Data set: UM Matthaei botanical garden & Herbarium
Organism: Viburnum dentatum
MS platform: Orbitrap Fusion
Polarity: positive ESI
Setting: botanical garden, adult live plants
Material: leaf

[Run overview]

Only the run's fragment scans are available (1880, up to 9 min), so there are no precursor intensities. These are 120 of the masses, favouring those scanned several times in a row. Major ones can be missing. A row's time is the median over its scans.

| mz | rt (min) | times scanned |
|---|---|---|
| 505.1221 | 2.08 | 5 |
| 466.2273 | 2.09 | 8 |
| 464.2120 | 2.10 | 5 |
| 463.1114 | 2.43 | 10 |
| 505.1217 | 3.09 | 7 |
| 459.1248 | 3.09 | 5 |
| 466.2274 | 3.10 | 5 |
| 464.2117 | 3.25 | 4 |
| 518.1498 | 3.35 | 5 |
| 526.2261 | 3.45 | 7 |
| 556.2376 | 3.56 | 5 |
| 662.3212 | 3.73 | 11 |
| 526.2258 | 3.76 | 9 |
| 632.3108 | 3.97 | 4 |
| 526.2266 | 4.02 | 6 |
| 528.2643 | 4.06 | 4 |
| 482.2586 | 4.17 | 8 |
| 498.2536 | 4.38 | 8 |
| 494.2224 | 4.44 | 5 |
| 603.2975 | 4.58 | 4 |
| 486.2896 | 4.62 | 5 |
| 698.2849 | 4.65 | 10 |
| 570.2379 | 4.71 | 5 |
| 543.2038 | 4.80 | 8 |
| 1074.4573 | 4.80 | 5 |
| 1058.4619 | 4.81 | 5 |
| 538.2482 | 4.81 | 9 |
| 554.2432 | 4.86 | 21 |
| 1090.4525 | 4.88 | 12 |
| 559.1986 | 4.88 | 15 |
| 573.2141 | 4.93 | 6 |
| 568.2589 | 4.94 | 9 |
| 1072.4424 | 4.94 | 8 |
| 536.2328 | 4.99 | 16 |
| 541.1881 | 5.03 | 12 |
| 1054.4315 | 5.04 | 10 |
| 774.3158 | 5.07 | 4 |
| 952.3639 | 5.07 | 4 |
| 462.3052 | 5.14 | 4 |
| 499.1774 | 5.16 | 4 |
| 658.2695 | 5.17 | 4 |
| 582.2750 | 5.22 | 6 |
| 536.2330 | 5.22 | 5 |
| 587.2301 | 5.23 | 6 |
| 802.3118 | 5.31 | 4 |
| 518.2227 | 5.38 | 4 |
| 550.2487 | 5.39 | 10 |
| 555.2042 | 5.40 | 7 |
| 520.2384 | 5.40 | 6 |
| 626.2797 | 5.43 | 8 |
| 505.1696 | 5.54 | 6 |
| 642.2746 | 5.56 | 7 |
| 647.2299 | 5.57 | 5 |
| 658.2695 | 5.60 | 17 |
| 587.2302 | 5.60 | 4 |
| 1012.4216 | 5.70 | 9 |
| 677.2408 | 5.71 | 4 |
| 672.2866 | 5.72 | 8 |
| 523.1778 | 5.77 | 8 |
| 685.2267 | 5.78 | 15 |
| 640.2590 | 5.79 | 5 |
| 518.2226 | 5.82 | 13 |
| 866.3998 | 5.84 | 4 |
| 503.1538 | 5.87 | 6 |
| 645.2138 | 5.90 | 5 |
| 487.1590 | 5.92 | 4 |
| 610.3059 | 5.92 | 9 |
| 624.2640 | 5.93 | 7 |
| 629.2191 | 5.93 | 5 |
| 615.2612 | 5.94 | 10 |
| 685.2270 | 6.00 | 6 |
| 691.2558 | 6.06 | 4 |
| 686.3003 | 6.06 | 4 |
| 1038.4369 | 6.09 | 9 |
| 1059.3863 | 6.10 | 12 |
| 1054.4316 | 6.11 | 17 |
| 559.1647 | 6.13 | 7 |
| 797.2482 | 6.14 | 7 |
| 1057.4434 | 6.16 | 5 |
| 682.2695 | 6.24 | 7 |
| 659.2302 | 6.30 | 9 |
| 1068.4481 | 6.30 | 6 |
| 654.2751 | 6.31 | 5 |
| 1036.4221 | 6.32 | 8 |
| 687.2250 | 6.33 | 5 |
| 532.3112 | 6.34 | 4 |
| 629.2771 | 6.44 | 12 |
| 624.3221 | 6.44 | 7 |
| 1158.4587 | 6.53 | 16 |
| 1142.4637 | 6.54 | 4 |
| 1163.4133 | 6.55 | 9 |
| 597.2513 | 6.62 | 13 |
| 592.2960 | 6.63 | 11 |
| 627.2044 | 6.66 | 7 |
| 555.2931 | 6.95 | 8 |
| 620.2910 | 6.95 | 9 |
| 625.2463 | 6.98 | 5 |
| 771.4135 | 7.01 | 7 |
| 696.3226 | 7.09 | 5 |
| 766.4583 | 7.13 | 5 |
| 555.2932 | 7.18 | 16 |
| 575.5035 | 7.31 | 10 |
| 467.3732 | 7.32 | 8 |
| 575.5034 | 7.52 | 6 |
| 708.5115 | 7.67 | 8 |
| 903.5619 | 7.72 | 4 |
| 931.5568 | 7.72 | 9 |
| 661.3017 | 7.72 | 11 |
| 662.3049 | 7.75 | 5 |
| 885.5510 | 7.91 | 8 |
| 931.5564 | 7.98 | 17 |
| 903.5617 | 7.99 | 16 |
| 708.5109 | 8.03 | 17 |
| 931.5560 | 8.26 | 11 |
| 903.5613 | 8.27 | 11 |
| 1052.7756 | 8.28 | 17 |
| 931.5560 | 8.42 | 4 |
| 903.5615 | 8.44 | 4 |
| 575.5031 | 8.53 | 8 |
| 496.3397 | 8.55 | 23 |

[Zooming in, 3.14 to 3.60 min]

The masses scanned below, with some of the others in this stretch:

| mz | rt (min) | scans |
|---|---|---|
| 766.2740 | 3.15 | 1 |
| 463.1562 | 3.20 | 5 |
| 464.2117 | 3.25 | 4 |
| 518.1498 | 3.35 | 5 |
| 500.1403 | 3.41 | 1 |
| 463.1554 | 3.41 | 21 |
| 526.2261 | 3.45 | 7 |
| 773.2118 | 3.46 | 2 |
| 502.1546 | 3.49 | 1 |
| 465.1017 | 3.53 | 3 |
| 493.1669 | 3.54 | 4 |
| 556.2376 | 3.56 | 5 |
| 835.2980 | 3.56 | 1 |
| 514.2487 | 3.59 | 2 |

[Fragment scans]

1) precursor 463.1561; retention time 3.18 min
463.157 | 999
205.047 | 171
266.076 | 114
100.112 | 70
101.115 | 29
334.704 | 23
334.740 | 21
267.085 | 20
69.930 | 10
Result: [M+Na]+ of C21H28O10; best candidate, uncertain: COc1cc(C(O)C(CO)Oc2c(OC)cc(C(O)C(O)CO)cc2OC)ccc1O.
Assigned peaks: m/z 205.047 C9H10NaO4+ | m/z 266.076 C11H15NaO6+• | m/z 267.085 C11H16NaO6+ | m/z 463.157 C21H28NaO10+ (precursor)
Possible structures for C21H28O10 [M+Na]+ (probability): COc1cc(C(O)C(CO)Oc2c(OC)cc(C(O)C(O)CO)cc2OC)ccc1O (57%) | none of these (43%)

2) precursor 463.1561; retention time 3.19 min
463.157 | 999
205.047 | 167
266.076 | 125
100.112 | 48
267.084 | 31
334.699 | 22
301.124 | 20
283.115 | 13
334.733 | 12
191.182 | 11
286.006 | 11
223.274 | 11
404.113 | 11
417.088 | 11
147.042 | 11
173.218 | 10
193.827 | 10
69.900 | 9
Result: Ion formula probably C21H28NaO10+. This scan alone may not settle the call.
Assigned peaks: m/z 147.042 C7H8NaO2+ | m/z 205.047 C9H10NaO4+ | m/z 266.076 C11H15NaO6+• | m/z 267.084 C11H16NaO6+ | m/z 283.115 C12H20NaO6+ | m/z 463.157 C21H28NaO10+ (precursor)

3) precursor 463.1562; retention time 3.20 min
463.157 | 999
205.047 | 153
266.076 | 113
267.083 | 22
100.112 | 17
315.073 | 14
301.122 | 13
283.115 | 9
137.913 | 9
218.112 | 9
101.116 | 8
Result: [M+Na]+ of C21H28O10; best candidate, uncertain: COc1cc(C(O)C(CO)Oc2c(OC)cc(C(O)C(O)CO)cc2OC)ccc1O.
Assigned peaks: m/z 205.047 C9H10NaO4+ | m/z 266.076 C11H15NaO6+• | m/z 283.115 C12H20NaO6+ | m/z 463.157 C21H28NaO10+ (precursor)
Possible structures for C21H28O10 [M+Na]+ (probability): COc1cc(C(O)C(CO)Oc2c(OC)cc(C(O)C(O)CO)cc2OC)ccc1O (59%) | none of these (41%)

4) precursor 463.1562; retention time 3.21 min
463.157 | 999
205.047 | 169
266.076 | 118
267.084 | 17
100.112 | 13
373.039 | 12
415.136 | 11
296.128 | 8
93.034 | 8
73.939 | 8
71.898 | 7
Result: [M+Na]+ of C21H28O10; best candidate, uncertain: COc1cc(C(O)C(CO)Oc2c(OC)cc(C(O)C(O)CO)cc2OC)ccc1O.
Assigned peaks: m/z 93.034 C6H5O+ | m/z 205.047 C9H10NaO4+ | m/z 266.076 C11H15NaO6+• | m/z 267.084 C11H16NaO6+ | m/z 415.136 C20H24NaO8+ (loss of CH4O2) | m/z 463.157 C21H28NaO10+ (precursor)
Possible structures for C21H28O10 [M+Na]+ (probability): COc1cc(C(O)C(CO)Oc2c(OC)cc(C(O)C(O)CO)cc2OC)ccc1O (60%) | none of these (40%)

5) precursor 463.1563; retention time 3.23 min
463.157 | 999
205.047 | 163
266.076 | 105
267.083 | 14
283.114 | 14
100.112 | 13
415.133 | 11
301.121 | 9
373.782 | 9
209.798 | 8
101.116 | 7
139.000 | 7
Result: [M+Na]+ of C21H28O10; best candidate, uncertain: COc1cc(C(O)C(CO)Oc2c(OC)cc(C(O)C(O)CO)cc2OC)ccc1O.
Assigned peaks: m/z 139.000 C4H4NaO4+ | m/z 205.047 C9H10NaO4+ | m/z 266.076 C11H15NaO6+• | m/z 463.157 C21H28NaO10+ (precursor)
Possible structures for C21H28O10 [M+Na]+ (probability): COc1cc(C(O)C(CO)Oc2c(OC)cc(C(O)C(O)CO)cc2OC)ccc1O (59%) | none of these (41%)

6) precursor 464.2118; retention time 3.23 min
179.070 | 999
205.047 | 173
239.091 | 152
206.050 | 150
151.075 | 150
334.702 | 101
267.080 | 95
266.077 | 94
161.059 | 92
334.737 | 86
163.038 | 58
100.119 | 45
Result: Composition C20H34NO11+; not identified further.
Assigned peaks: m/z 151.075 C9H11O2+ | m/z 163.038 C9H7O3+ | m/z 239.091 C12H15O5+

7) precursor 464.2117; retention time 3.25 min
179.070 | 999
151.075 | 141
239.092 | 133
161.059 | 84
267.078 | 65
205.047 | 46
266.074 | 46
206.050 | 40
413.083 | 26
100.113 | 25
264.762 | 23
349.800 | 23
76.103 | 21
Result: Composition C20H34NO11+; not identified further.
Assigned peaks: m/z 151.075 C9H11O2+ | m/z 239.092 C12H15O5+

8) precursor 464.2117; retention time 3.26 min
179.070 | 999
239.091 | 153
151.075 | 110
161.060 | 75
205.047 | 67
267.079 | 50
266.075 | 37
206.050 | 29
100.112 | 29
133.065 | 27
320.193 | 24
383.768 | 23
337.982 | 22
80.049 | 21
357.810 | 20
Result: Composition C20H34NO11+; not identified further.
Assigned peaks: m/z 151.075 C9H11O2+ | m/z 239.091 C12H15O5+

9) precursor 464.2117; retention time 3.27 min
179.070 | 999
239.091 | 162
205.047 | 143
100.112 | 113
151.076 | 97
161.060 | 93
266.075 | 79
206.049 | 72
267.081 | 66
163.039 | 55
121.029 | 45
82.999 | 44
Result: Composition C20H34NO11+; not identified further.
Assigned peaks: m/z 121.029 C7H5O2+ | m/z 151.076 C9H11O2+ | m/z 163.039 C9H7O3+ | m/z 239.091 C12H15O5+

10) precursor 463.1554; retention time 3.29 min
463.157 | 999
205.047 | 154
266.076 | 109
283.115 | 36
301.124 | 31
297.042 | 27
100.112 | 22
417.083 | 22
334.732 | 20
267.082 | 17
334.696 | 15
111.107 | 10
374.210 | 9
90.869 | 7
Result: Ion C21H28NaO10+, likely [M+Na]+ of C21H28O10; structure open. This scan alone may not settle the call.
Assigned peaks: m/z 205.047 C9H10NaO4+ | m/z 266.076 C11H15NaO6+• | m/z 283.115 C12H20NaO6+ | m/z 463.157 C21H28NaO10+ (precursor)
Possible structures for C21H28O10 [M+Na]+ (probability): COc1cc(C(O)C(CO)Oc2c(OC)cc(C(O)C(O)CO)cc2OC)ccc1O (35%) | none of these (65%)

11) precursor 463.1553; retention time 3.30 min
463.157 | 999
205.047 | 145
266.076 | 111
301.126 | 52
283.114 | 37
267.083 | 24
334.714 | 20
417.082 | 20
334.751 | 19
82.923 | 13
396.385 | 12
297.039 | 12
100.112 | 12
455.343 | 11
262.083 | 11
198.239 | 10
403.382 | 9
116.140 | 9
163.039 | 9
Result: Ion C21H28NaO10+, likely [M+Na]+ of C21H28O10; structure open. This scan alone may not settle the call.
Assigned peaks: m/z 163.039 C9H7O3+ | m/z 205.047 C9H10NaO4+ | m/z 266.076 C11H15NaO6+• | m/z 267.083 C11H16NaO6+ | m/z 301.126 C12H22NaO7+ | m/z 463.157 C21H28NaO10+ (precursor)
Possible structures for C21H28O10 [M+Na]+ (probability): COc1cc(C(O)C(CO)Oc2c(OC)cc(C(O)C(O)CO)cc2OC)ccc1O (35%) | none of these (65%)

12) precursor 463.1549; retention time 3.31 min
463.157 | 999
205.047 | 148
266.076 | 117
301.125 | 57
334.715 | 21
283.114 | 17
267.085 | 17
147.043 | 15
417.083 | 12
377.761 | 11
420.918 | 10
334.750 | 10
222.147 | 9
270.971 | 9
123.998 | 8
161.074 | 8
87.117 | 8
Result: [M+Na]+ of C21H28O10; best candidate, uncertain: COc1cc(C(O)C(CO)Oc2c(OC)cc(C(O)C(O)CO)cc2OC)ccc1O.
Assigned peaks: m/z 87.117 C6H15+ | m/z 205.047 C9H10NaO4+ | m/z 266.076 C11H15NaO6+• | m/z 267.085 C11H16NaO6+ | m/z 270.971 C7H4NaO10+ | m/z 301.125 C12H22NaO7+ | m/z 463.157 C21H28NaO10+ (precursor)
Possible structures for C21H28O10 [M+Na]+ (probability): COc1cc(C(O)C(CO)Oc2c(OC)cc(C(O)C(O)CO)cc2OC)ccc1O (56%) | none of these (44%)

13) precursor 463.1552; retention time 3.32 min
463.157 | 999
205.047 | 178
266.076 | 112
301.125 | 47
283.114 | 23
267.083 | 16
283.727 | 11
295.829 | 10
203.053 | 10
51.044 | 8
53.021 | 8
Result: [M+Na]+ of C21H28O10; best candidate, uncertain: COc1cc(C(O)C(CO)Oc2c(OC)cc(C(O)C(O)CO)cc2OC)ccc1O.
Assigned peaks: m/z 203.053 C6H12NaO6+ | m/z 205.047 C9H10NaO4+ | m/z 266.076 C11H15NaO6+• | m/z 463.157 C21H28NaO10+ (precursor)
Possible structures for C21H28O10 [M+Na]+ (probability): COc1cc(C(O)C(CO)Oc2c(OC)cc(C(O)C(O)CO)cc2OC)ccc1O (58%) | none of these (42%)

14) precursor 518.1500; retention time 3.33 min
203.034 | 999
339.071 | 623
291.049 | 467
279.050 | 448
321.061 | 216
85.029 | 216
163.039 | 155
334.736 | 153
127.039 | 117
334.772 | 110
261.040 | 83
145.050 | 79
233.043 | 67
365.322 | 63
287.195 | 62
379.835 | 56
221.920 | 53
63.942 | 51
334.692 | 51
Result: Ion C21H28NO14+, likely [M+NH4]+ of C21H24O14; structure open.
Assigned peaks: m/z 85.029 C4H5O2+ | m/z 127.039 C6H7O3+ | m/z 145.050 C6H9O4+ | m/z 163.039 C9H7O3+ | m/z 203.034 C11H7O4+ | m/z 261.040 C13H9O6+ | m/z 279.050 C13H11O7+ | m/z 321.061 C15H13O8+ | m/z 339.071 C15H15O9+

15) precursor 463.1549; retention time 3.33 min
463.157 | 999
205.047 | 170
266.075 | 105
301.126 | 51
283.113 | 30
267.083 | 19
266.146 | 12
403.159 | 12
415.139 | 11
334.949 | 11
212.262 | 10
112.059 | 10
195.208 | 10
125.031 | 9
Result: [M+Na]+ of C21H28O10; best candidate, uncertain: COc1cc(C(O)C(CO)Oc2c(OC)cc(C(O)C(O)CO)cc2OC)ccc1O.
Assigned peaks: m/z 205.047 C9H10NaO4+ | m/z 267.083 C11H16NaO6+ | m/z 301.126 C12H22NaO7+ | m/z 463.157 C21H28NaO10+ (precursor)
Possible structures for C21H28O10 [M+Na]+ (probability): COc1cc(C(O)C(CO)Oc2c(OC)cc(C(O)C(O)CO)cc2OC)ccc1O (57%) | none of these (43%)

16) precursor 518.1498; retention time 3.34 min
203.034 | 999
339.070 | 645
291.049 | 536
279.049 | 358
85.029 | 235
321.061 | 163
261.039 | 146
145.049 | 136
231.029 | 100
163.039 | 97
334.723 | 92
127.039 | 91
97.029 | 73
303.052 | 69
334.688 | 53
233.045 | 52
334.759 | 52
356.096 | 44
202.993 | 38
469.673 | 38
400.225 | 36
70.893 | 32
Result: Ion C21H28NO14+, likely [M+NH4]+ of C21H24O14; structure open.
Assigned peaks: m/z 85.029 C4H5O2+ | m/z 97.029 C5H5O2+ | m/z 127.039 C6H7O3+ | m/z 145.049 C6H9O4+ | m/z 163.039 C9H7O3+ | m/z 203.034 C11H7O4+ | m/z 231.029 C12H7O5+ | m/z 233.045 C12H9O5+ | m/z 261.039 C13H9O6+ | m/z 279.049 C13H11O7+ | m/z 291.049 C14H11O7+ | m/z 321.061 C15H13O8+ | m/z 339.070 C15H15O9+

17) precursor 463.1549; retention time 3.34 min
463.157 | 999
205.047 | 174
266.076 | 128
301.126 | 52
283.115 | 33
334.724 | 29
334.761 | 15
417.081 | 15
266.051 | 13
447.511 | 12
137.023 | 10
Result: [M+Na]+ of C21H28O10; best candidate, uncertain: COc1cc(C(O)C(CO)Oc2c(OC)cc(C(O)C(O)CO)cc2OC)ccc1O.
Assigned peaks: m/z 137.023 C7H5O3+ | m/z 205.047 C9H10NaO4+ | m/z 266.076 C11H15NaO6+• | m/z 283.115 C12H20NaO6+ | m/z 301.126 C12H22NaO7+ | m/z 463.157 C21H28NaO10+ (precursor)
Possible structures for C21H28O10 [M+Na]+ (probability): COc1cc(C(O)C(CO)Oc2c(OC)cc(C(O)C(O)CO)cc2OC)ccc1O (56%) | none of these (44%)

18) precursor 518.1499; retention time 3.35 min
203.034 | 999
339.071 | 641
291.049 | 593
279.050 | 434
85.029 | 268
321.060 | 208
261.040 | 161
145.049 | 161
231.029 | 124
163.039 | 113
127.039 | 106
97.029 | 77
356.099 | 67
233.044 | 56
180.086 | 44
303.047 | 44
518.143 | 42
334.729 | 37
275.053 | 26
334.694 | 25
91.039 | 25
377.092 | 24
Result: Ion C21H28NO14+, likely [M+NH4]+ of C21H24O14; structure open.
Assigned peaks: m/z 85.029 C4H5O2+ | m/z 97.029 C5H5O2+ | m/z 127.039 C6H7O3+ | m/z 145.049 C6H9O4+ | m/z 163.039 C9H7O3+ | m/z 180.086 C6H14NO5+ | m/z 203.034 C11H7O4+ | m/z 231.029 C12H7O5+ | m/z 233.044 C12H9O5+ | m/z 261.040 C13H9O6+ | m/z 279.050 C13H11O7+ | m/z 291.049 C14H11O7+ | m/z 321.060 C15H13O8+ | m/z 339.071 C15H15O9+ | m/z 356.099 C15H18NO9+

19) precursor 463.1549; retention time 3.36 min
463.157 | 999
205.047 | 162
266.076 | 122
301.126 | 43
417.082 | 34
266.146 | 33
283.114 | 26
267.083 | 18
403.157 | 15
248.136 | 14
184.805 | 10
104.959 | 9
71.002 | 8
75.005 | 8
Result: [M+Na]+ of C21H28O10; best candidate, uncertain: COc1cc(C(O)C(CO)Oc2c(OC)cc(C(O)C(O)CO)cc2OC)ccc1O. This scan alone may not settle the call.
Assigned peaks: m/z 205.047 C9H10NaO4+ | m/z 266.076 C11H15NaO6+• | m/z 267.083 C11H16NaO6+ | m/z 301.126 C12H22NaO7+ | m/z 463.157 C21H28NaO10+ (precursor)
Possible structures for C21H28O10 [M+Na]+ (probability): COc1cc(C(O)C(CO)Oc2c(OC)cc(C(O)C(O)CO)cc2OC)ccc1O (54%) | none of these (46%)

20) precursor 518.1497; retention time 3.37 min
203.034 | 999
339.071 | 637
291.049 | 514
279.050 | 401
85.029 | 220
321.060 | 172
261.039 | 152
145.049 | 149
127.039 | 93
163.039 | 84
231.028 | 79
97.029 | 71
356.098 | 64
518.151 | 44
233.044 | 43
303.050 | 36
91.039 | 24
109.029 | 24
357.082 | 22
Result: Ion C21H28NO14+, likely [M+NH4]+ of C21H24O14; structure open.
Assigned peaks: m/z 85.029 C4H5O2+ | m/z 97.029 C5H5O2+ | m/z 127.039 C6H7O3+ | m/z 145.049 C6H9O4+ | m/z 163.039 C9H7O3+ | m/z 203.034 C11H7O4+ | m/z 233.044 C12H9O5+ | m/z 261.039 C13H9O6+ | m/z 279.050 C13H11O7+ | m/z 291.049 C14H11O7+ | m/z 321.060 C15H13O8+ | m/z 339.071 C15H15O9+ | m/z 356.098 C15H18NO9+ | m/z 518.151 C21H28NO14+ (precursor)

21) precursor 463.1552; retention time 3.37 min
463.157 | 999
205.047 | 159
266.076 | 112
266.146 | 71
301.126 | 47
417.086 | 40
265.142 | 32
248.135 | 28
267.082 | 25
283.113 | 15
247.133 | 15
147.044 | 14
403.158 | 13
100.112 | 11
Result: [M+Na]+ of C21H28O10; best candidate, uncertain: COc1cc(C(O)C(CO)Oc2c(OC)cc(C(O)C(O)CO)cc2OC)ccc1O. This scan alone may not settle the call.
Assigned peaks: m/z 147.044 C9H7O2+ | m/z 205.047 C9H10NaO4+ | m/z 247.133 C15H19O3+ | m/z 265.142 C13H22NaO4+ | m/z 266.076 C11H15NaO6+• | m/z 301.126 C12H22NaO7+ | m/z 463.157 C21H28NaO10+ (precursor)
Possible structures for C21H28O10 [M+Na]+ (probability): COc1cc(C(O)C(CO)Oc2c(OC)cc(C(O)C(O)CO)cc2OC)ccc1O (55%) | none of these (45%)

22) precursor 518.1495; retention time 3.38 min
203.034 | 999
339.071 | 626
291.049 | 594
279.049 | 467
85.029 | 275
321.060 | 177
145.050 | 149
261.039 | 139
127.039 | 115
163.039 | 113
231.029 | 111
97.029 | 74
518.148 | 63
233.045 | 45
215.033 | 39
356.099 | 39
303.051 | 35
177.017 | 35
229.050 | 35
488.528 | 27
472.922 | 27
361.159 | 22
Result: Ion C21H28NO14+, likely [M+NH4]+ of C21H24O14; structure open.
Assigned peaks: m/z 85.029 C4H5O2+ | m/z 97.029 C5H5O2+ | m/z 127.039 C6H7O3+ | m/z 145.050 C6H9O4+ | m/z 163.039 C9H7O3+ | m/z 203.034 C11H7O4+ | m/z 231.029 C12H7O5+ | m/z 233.045 C12H9O5+ | m/z 261.039 C13H9O6+ | m/z 279.049 C13H11O7+ | m/z 291.049 C14H11O7+ | m/z 321.060 C15H13O8+ | m/z 339.071 C15H15O9+ | m/z 518.148 C21H28NO14+ (precursor)

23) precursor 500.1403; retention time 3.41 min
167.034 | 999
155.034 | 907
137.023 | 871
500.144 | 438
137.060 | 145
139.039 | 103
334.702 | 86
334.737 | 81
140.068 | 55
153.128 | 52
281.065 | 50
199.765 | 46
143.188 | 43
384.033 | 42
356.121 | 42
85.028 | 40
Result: Ion C21H26NO13+, likely [M+NH4]+ of C21H22O13; structure open.
Assigned peaks: m/z 85.028 C4H5O2+ | m/z 137.023 C7H5O3+ | m/z 137.060 C8H9O2+ | m/z 139.039 C7H7O3+ | m/z 153.128 C10H17O+ | m/z 155.034 C7H7O4+ | m/z 167.034 C8H7O4+ | m/z 281.065 C13H13O7+ | m/z 500.144 C21H26NO13+ (precursor)
Possible structures for C21H22O13 [M+NH4]+ (probability): O=C(O)Cc1c(O)cc(OC2OC(CO)C(O)C(O)C2O)cc1OC(=O)c1ccc(O)c(O)c1 (15%) | O=C(O)Cc1c(O)cc(O)cc1OC1OC(COC(=O)c2ccc(O)c(O)c2)C(O)C(O)C1O (in silico) (4%) | none of these (81%)

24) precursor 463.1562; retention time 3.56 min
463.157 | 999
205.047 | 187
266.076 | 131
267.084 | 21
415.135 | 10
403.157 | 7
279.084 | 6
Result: [M+Na]+ of C21H28O10; best candidate, uncertain: COc1cc(C(O)C(CO)Oc2c(OC)cc(C(O)C(O)CO)cc2OC)ccc1O.
Assigned peaks: m/z 205.047 C9H10NaO4+ | m/z 266.076 C11H15NaO6+• | m/z 267.084 C11H16NaO6+ | m/z 463.157 C21H28NaO10+ (precursor)
Possible structures for C21H28O10 [M+Na]+ (probability): COc1cc(C(O)C(CO)Oc2c(OC)cc(C(O)C(O)CO)cc2OC)ccc1O (61%) | none of these (39%)

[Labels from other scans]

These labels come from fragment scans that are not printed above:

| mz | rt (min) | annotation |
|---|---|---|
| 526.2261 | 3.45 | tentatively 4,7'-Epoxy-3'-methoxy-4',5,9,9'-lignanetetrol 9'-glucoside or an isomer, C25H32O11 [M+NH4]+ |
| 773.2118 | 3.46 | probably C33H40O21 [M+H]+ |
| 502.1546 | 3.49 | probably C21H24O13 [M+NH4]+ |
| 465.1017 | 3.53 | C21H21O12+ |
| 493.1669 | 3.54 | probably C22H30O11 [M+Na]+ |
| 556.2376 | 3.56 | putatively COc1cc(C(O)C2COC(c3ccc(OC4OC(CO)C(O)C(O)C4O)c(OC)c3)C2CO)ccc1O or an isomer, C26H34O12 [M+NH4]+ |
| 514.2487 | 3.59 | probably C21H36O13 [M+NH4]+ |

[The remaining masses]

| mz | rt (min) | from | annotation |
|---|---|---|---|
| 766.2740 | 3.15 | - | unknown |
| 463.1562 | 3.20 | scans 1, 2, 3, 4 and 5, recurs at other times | tentatively COc1cc(C(O)C(CO)Oc2c(OC)cc(C(O)C(O)CO)cc2OC)ccc1O, C21H28O10 [M+Na]+ (perhaps background, or a peak's tail) |
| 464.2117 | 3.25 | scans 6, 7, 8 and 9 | C20H34NO11+ |
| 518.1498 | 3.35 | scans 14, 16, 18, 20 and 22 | probably C21H24O14 [M+NH4]+ |
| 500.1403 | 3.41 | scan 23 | probably C21H22O13 [M+NH4]+ |
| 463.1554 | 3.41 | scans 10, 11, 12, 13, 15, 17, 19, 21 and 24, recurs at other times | tentatively COc1cc(C(O)C(CO)Oc2c(OC)cc(C(O)C(O)CO)cc2OC)ccc1O, C21H28O10 [M+Na]+ (perhaps background, or a peak's tail) |
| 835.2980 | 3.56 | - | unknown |